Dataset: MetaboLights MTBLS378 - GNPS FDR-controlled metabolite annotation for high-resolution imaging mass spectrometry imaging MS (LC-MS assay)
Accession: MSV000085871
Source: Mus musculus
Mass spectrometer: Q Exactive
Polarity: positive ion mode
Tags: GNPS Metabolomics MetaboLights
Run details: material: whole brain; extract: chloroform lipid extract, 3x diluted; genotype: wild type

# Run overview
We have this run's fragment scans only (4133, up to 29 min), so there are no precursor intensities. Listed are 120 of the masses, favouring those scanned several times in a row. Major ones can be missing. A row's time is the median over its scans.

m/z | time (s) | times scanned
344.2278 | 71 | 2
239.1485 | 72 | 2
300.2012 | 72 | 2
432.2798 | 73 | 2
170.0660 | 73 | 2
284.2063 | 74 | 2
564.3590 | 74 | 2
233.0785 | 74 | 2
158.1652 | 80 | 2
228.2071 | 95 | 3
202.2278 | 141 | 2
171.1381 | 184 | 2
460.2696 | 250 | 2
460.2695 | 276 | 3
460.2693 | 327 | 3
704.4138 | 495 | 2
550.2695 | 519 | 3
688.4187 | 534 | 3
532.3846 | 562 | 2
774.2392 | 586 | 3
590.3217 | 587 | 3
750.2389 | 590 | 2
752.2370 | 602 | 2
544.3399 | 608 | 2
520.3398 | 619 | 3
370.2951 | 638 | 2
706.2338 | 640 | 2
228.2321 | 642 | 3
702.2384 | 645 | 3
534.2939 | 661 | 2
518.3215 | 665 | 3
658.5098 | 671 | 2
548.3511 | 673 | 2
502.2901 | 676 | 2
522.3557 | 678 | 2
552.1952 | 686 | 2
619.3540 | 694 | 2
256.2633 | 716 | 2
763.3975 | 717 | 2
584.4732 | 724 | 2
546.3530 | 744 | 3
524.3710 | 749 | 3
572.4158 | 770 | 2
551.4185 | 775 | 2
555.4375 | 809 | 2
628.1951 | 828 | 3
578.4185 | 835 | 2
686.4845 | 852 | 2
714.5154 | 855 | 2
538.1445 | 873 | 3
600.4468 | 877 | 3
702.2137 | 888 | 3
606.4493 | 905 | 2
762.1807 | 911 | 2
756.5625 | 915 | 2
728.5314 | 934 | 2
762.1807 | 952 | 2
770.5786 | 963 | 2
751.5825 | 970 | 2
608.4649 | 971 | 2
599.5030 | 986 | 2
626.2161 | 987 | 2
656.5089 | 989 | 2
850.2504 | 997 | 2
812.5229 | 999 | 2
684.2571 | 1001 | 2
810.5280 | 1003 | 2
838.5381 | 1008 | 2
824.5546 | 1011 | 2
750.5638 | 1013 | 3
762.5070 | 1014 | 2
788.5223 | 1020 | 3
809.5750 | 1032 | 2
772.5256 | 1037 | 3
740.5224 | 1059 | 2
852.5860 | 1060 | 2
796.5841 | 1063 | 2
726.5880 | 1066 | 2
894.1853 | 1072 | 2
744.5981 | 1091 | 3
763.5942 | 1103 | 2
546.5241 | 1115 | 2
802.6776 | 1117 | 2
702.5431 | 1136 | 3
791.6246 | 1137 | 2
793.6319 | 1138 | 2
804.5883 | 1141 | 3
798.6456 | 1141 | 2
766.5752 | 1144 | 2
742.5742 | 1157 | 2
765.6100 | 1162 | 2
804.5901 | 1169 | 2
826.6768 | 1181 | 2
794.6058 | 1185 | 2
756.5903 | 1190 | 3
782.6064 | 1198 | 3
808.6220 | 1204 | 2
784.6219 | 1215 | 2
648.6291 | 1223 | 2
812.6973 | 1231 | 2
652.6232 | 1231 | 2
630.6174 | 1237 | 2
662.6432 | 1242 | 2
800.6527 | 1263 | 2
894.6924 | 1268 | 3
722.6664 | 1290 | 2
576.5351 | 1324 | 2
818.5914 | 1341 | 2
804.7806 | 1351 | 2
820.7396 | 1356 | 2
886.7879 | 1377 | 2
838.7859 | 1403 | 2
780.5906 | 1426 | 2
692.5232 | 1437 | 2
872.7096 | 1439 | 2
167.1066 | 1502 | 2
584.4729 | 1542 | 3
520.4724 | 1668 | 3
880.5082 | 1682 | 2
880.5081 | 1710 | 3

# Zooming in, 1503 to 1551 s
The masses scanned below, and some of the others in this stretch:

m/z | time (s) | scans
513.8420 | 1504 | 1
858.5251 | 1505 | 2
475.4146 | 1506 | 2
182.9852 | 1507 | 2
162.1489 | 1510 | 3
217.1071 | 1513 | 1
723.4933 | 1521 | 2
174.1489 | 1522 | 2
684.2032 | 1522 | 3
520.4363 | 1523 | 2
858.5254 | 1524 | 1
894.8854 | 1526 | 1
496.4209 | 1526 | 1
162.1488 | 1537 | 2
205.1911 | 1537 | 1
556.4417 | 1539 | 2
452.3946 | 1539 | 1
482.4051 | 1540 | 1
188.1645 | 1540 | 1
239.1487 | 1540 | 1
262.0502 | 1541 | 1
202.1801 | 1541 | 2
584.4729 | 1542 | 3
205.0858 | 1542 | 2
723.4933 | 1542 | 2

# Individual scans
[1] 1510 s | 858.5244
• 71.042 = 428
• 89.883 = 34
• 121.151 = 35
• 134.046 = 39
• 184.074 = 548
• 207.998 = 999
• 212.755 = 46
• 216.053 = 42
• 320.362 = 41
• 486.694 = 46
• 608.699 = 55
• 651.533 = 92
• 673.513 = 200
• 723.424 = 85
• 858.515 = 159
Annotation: Best ion formula, uncertain: C46H78NNaO10P+. Confidence 0.51.
Peaks: 207.998 = C3H8NNaO6P+

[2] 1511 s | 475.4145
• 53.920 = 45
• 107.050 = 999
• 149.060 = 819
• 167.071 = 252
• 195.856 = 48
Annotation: Best ion formula, uncertain: C31H55O3+. Confidence 0.88.
Chance of each structure for C31H54O3 [M+H]+: octadecyl 3-(3-tert-butyl-4-hydroxyphenyl)propanoate, CCCCCCCCCCCCCCCCCCOC(=O)CCc1ccc(O)c(C(C)(C)C)c1 (0.14) | CCCCCCCCCCCCCCCCCCCCCCOC(=O)CCc1ccc(O)cc1 (in silico) (0.10) | CCCCCCCCCCCCCCCCCCCCCC(=O)OCCCc1ccc(O)cc1 (0.07) | tetradecyl 3-(3,5-ditert-butyl-4-hydroxyphenyl)propanoate, CCCCCCCCCCCCCCOC(=O)CCc1cc(C(C)(C)C)c(O)c(C(C)(C)C)c1 (0.04) | not listed (0.65)
Peaks: 107.050 = C7H7O+ | 149.060 = C9H9O2+ | 167.071 = C9H11O3+

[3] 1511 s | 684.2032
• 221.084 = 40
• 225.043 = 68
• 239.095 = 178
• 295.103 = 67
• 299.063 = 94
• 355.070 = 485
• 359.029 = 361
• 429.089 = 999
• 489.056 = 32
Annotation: Reads as siloxane background ion. Confidence 0.95.

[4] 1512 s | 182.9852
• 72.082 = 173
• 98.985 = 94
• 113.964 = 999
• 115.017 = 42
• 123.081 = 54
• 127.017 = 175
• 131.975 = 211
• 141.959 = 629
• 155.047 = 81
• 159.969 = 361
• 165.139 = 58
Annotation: Reads as iron adduct ion (FeC5H7N2O2+). Confidence 0.93.

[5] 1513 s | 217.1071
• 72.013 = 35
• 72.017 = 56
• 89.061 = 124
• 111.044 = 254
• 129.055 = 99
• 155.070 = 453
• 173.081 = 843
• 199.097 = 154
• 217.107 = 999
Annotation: [M+H]+ of C10H16O5; best candidate, uncertain: Lactone G (AA-DEG), O=C1CCCCC(=O)OCCOCCO1. This scan alone may not settle the call. Confidence 0.58.
Chance of each structure for C10H16O5 [M+H]+: Lactone G (AA-DEG), O=C1CCCCC(=O)OCCOCCO1 (0.58) | not listed (0.42)
Peaks: 89.061 = C4H9O2+ | 111.044 = C6H7O2+ | 129.055 = C6H9O3+ loss of C4H8O2 | 155.070 = C8H11O3+ loss of C2H6O2 | 173.081 = C8H13O4+ loss of C2H4O | 199.097 = C10H15O4+ loss of H2O | 217.107 = precursor

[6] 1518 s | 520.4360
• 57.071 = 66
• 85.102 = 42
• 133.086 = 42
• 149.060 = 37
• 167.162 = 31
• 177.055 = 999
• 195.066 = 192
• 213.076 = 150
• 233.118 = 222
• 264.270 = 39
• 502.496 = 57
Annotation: C32H58NO4+; most likely C32H54O4 as [M+NH4]+. No structure assigned. Confidence 0.94.
Peaks: 57.071 = C4H9+ | 85.102 = C6H13+ | 177.055 = C10H9O3+ | 195.066 = C10H11O4+ | 233.118 = C14H17O3+

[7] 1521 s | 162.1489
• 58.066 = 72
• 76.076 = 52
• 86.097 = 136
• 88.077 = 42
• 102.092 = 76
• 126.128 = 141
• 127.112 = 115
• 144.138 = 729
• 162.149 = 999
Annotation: Ion formula C8H20NO2+; adduct and structure open. Confidence 0.99.
Peaks: 58.066 = C3H8N+ | 76.076 = C3H10NO+ loss of C5H10O | 86.097 = C5H12N+ loss of C3H8O2 | 88.077 = C4H10NO+ loss of C4H10O | 102.092 = C5H12NO+ loss of C3H8O | 126.128 = C8H16N+ loss of 2 H2O | 127.112 = C8H15O+ loss of H2O + NH3 | 144.138 = C8H18NO+ loss of H2O | 162.149 = precursor

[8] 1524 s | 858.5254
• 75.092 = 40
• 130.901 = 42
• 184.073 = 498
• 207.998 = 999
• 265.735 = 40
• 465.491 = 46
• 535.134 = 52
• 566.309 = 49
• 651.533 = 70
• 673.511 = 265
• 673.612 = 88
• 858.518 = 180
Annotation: C46H78NNaO10P+; most likely C46H78NO10P as [M+Na]+. No structure assigned. Confidence 0.93.
Peaks: 207.998 = C3H8NNaO6P+ | 858.518 = precursor

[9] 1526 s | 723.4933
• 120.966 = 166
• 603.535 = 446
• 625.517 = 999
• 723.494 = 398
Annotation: C39H73NaO8P+; most likely C39H73O8P as [M+Na]+. No structure assigned. Confidence 0.97. Class: Glycerophospholipids.
Peaks: 603.535 = C37H72NaO4+ | 625.517 = C39H70NaO4+ loss of H3PO4 | 723.494 = precursor

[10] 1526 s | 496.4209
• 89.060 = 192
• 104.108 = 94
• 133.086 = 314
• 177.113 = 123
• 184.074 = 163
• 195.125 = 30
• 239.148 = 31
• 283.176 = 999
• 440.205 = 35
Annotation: C26H58NO7+; most likely C26H54O7 as [M+NH4]+. No structure assigned. Confidence 0.92.
Chance of each structure for C26H54O7 [M+NH4]+: 3,6,9,12,15,18-Hexaoxadotriacontan-1-ol, CCCCCCCCCCCCCCOCCOCCOCCOCCOCCOCCO (0.25) | CCCCCCCCCCCCC(C)OCCOCCOCCOCCOCCOCCO (in silico) (0.07) | not listed (0.68)
Peaks: 283.176 = C12H27O7+

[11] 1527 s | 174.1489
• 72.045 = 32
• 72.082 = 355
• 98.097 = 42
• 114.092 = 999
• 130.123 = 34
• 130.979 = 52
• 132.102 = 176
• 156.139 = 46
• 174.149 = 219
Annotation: C9H20NO2+; most likely C9H19NO2 as [M+H]+. No structure assigned. Confidence 0.97.
Chance of each structure for C9H19NO2 [M+H]+: CC(=O)CC(C)NC(C)(C)CO (in silico) (0.14) | not listed (0.86)
Peaks: 72.082 = C4H10N+ | 98.097 = C6H12N+ loss of C3H8O2 | 114.092 = C6H12NO+ loss of C3H8O | 132.102 = C6H14NO2+ loss of C3H6 | 156.139 = C9H18NO+ loss of H2O | 174.149 = precursor

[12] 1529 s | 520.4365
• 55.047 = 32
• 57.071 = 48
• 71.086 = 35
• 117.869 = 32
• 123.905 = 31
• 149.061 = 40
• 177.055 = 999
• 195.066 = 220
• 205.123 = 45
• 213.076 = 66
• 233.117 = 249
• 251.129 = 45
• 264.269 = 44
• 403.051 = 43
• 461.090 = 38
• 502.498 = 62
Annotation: C32H58NO4+; most likely C32H54O4 as [M+NH4]+. No structure assigned. Confidence 0.94.
Peaks: 177.055 = C10H9O3+ | 195.066 = C10H11O4+ | 205.123 = C13H17O2+ | 233.117 = C14H17O3+ | 251.129 = C14H19O4+ | 264.269 = C18H34N+

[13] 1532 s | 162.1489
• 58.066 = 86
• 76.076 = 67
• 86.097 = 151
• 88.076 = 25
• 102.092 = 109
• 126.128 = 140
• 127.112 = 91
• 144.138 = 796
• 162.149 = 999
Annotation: Ion formula C8H20NO2+; adduct and structure open. Confidence 0.99.
Peaks: 58.066 = C3H8N+ | 76.076 = C3H10NO+ loss of C5H10O | 86.097 = C5H12N+ loss of C3H8O2 | 102.092 = C5H12NO+ loss of C3H8O | 126.128 = C8H16N+ loss of 2 H2O | 127.112 = C8H15O+ loss of H2O + NH3 | 144.138 = C8H18NO+ loss of H2O | 162.149 = precursor

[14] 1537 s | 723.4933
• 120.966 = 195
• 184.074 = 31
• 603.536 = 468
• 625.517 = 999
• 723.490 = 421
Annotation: C39H73NaO8P+; most likely C39H73O8P as [M+Na]+. No structure assigned. Confidence 0.97.
Peaks: 625.517 = C39H70NaO4+ loss of H3PO4 | 723.490 = precursor

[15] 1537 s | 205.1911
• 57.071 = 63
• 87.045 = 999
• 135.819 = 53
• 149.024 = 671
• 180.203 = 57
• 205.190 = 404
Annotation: Ion formula C10H25N2O2+; adduct and structure open. Another ion of the same compound would help confirm this. Confidence 0.92.
Peaks: 57.071 = C4H9+ | 87.045 = C4H7O2+ | 205.190 = precursor

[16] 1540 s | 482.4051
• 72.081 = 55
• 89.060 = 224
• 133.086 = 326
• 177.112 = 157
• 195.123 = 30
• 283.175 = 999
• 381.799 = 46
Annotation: C25H56NO7+; most likely C25H52O7 as [M+NH4]+. No structure assigned. Confidence 0.86.
Chance of each structure for C25H52O7 [M+NH4]+: CCCCCCCCCCCCCOCCOCCOCCOCCOCCOCCO (0.15) | CCCCCCCCCCCC(C)OCCOCCOCCOCCOCCOCCO (in silico) (0.08) | not listed (0.77)
Peaks: 283.175 = C12H27O7+

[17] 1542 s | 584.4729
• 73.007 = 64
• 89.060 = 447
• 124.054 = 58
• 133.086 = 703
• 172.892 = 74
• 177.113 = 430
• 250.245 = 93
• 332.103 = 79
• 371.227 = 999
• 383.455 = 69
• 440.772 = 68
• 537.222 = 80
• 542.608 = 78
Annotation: [M+NH4]+ of C30H62O9; a weak lead is CCCCCCCCCCCCCCOCCOCCOCCOCCOCCOCCOCCOCCO or something close to it. Confidence 0.51.
Chance of each structure for C30H62O9 [M+NH4]+: CCCCCCCCCCCCCCOCCOCCOCCOCCOCCOCCOCCOCCO (0.32) | CCCCCCCCCCCCC(C)OCCOCCOCCOCCOCCOCCOCCOCCO (in silico) (0.03) | not listed (0.65)
Peaks: 89.060 = C4H9O2+ | 133.086 = C6H13O3+ | 177.113 = C8H17O4+ | 371.227 = C16H35O9+

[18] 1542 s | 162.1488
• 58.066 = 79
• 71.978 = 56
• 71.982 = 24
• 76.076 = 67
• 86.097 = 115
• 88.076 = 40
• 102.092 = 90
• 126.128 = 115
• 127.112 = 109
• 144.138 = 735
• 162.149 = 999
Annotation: Ion formula C8H20NO2+; adduct and structure open. Confidence 0.99.
Peaks: 58.066 = C3H8N+ | 76.076 = C3H10NO+ loss of C5H10O | 86.097 = C5H12N+ loss of C3H8O2 | 88.076 = C4H10NO+ loss of C4H10O | 102.092 = C5H12NO+ loss of C3H8O | 126.128 = C8H16N+ loss of 2 H2O | 127.112 = C8H15O+ loss of H2O + NH3 | 144.138 = C8H18NO+ loss of H2O | 162.149 = precursor

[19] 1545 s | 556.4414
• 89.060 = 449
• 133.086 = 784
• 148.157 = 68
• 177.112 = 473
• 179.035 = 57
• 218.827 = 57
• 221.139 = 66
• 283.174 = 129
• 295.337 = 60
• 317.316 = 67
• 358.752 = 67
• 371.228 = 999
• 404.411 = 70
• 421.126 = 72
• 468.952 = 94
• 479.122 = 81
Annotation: [M+NH4]+ of C28H58O9; probably Octaethylene glycol monododecyl ether, CCCCCCCCCCCCOCCOCCOCCOCCOCCOCCOCCOCCO or a near isomer. Confidence 0.73.
Peaks: 89.060 = C4H9O2+ | 133.086 = C6H13O3+ | 177.112 = C8H17O4+ | 221.139 = C10H21O5+ | 295.337 = C21H43+ | 371.228 = C16H35O9+

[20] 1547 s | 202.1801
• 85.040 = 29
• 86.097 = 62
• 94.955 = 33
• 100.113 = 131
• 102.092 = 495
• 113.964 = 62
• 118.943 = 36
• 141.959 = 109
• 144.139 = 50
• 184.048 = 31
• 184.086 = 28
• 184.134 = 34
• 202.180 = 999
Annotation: Ion formula C11H24NO2+; adduct and structure open. Confidence 0.99.
Chance of each structure: Cyclohexyl isovalerate, CC(C)CC(=O)OC1CCCCC1 as [M+NH4]+ (0.18) | 4-Hydroxy-1-(2-hydroxyethyl)-2,2,6,6-tetramethylpiperidine, CC1(C)CC(O)CC(C)(C)N1CCO as [M+H]+ (0.04) | 2-Hexenyl 2-methylbutyrate, CCCC=CCOC(=O)C(C)CC as [M+NH4]+ (0.03) | not listed (0.75)
Peaks: 86.097 = C5H12N+ | 100.113 = C6H14N+ | 102.092 = C5H12NO+ | 144.139 = C8H18NO+ loss of C3H6O | 202.180 = precursor

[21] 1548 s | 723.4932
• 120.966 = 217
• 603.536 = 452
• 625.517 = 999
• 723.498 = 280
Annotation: C39H73NaO8P+; most likely C39H73O8P as [M+Na]+. No structure assigned. Confidence 0.97. Class: Glycerophospholipids.
Peaks: 625.517 = C39H70NaO4+ loss of H3PO4 | 723.498 = precursor

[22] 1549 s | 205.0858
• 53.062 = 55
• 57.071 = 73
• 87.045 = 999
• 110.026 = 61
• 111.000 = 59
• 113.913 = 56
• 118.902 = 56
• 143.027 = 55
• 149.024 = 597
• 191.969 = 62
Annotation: [M+H-H2O]+ of C12H14O4; best candidate, uncertain: Monobutyl phthalate, CCCCOC(=O)c1ccccc1C(=O)O. This scan alone may not settle the call. Confidence 0.62.
Chance of each structure for C12H14O4 [M+H-H2O]+: Monobutyl phthalate, CCCCOC(=O)c1ccccc1C(=O)O (0.62) | not listed (0.38)
Peaks: 57.071 = C4H9+ | 87.045 = C4H7O2+ | 149.024 = C8H5O3+ loss of C4H8

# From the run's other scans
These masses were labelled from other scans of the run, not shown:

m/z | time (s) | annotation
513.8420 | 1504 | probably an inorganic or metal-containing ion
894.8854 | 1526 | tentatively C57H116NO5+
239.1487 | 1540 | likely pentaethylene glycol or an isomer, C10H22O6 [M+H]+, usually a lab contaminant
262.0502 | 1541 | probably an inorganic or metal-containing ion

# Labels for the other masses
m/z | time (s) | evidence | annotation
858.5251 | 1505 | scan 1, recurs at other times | tentatively C46H78NNaO10P+ (perhaps background, or a peak's tail)
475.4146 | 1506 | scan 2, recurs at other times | tentatively C31H55O3+ (perhaps background, or a peak's tail)
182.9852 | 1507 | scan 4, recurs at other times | probably an iron adduct ion (perhaps background, or a peak's tail)
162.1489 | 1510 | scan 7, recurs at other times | C8H20NO2+ (perhaps background, or a peak's tail)
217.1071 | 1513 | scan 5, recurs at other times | tentatively Lactone G (AA-DEG), C10H16O5 [M+H]+, usually a lab contaminant (perhaps background, or a peak's tail)
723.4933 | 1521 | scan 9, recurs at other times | probably C39H73O8P [M+Na]+ (perhaps background, or a peak's tail)
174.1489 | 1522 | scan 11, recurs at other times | probably C9H19NO2 [M+H]+ (perhaps background, or a peak's tail)
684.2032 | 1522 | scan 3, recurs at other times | probably a siloxane background ion (perhaps background, or a peak's tail)
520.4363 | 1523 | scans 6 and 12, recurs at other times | probably C32H54O4 [M+NH4]+ (perhaps background, or a peak's tail)
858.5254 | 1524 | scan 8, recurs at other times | probably C46H78NO10P [M+Na]+ (perhaps background, or a peak's tail)
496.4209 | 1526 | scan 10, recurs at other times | probably C26H54O7 [M+NH4]+ (perhaps background, or a peak's tail)
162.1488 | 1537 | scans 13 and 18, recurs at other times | C8H20NO2+ (perhaps background, or a peak's tail)
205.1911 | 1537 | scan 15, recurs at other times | probably C10H25N2O2+ (perhaps background, or a peak's tail)
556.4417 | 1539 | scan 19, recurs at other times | likely Octaethylene glycol monododecyl ether or an isomer, C28H58O9 [M+NH4]+, usually a lab contaminant (perhaps background, or a peak's tail)
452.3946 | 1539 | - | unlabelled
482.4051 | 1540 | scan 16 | probably C25H52O7 [M+NH4]+
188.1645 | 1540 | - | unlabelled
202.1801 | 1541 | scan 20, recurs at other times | C11H24NO2+ (perhaps background, or a peak's tail)
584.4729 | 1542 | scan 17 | tentatively CCCCCCCCCCCCCCOCCOCCOCCOCCOCCOCCOCCOCCO or an isomer, C30H62O9 [M+NH4]+, usually a lab contaminant
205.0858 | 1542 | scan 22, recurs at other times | tentatively Monobutyl phthalate, C12H14O4 [M+H-H2O]+, usually a lab contaminant (perhaps background, or a peak's tail)
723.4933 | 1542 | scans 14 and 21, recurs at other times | probably C39H73O8P [M+Na]+ (perhaps background, or a peak's tail)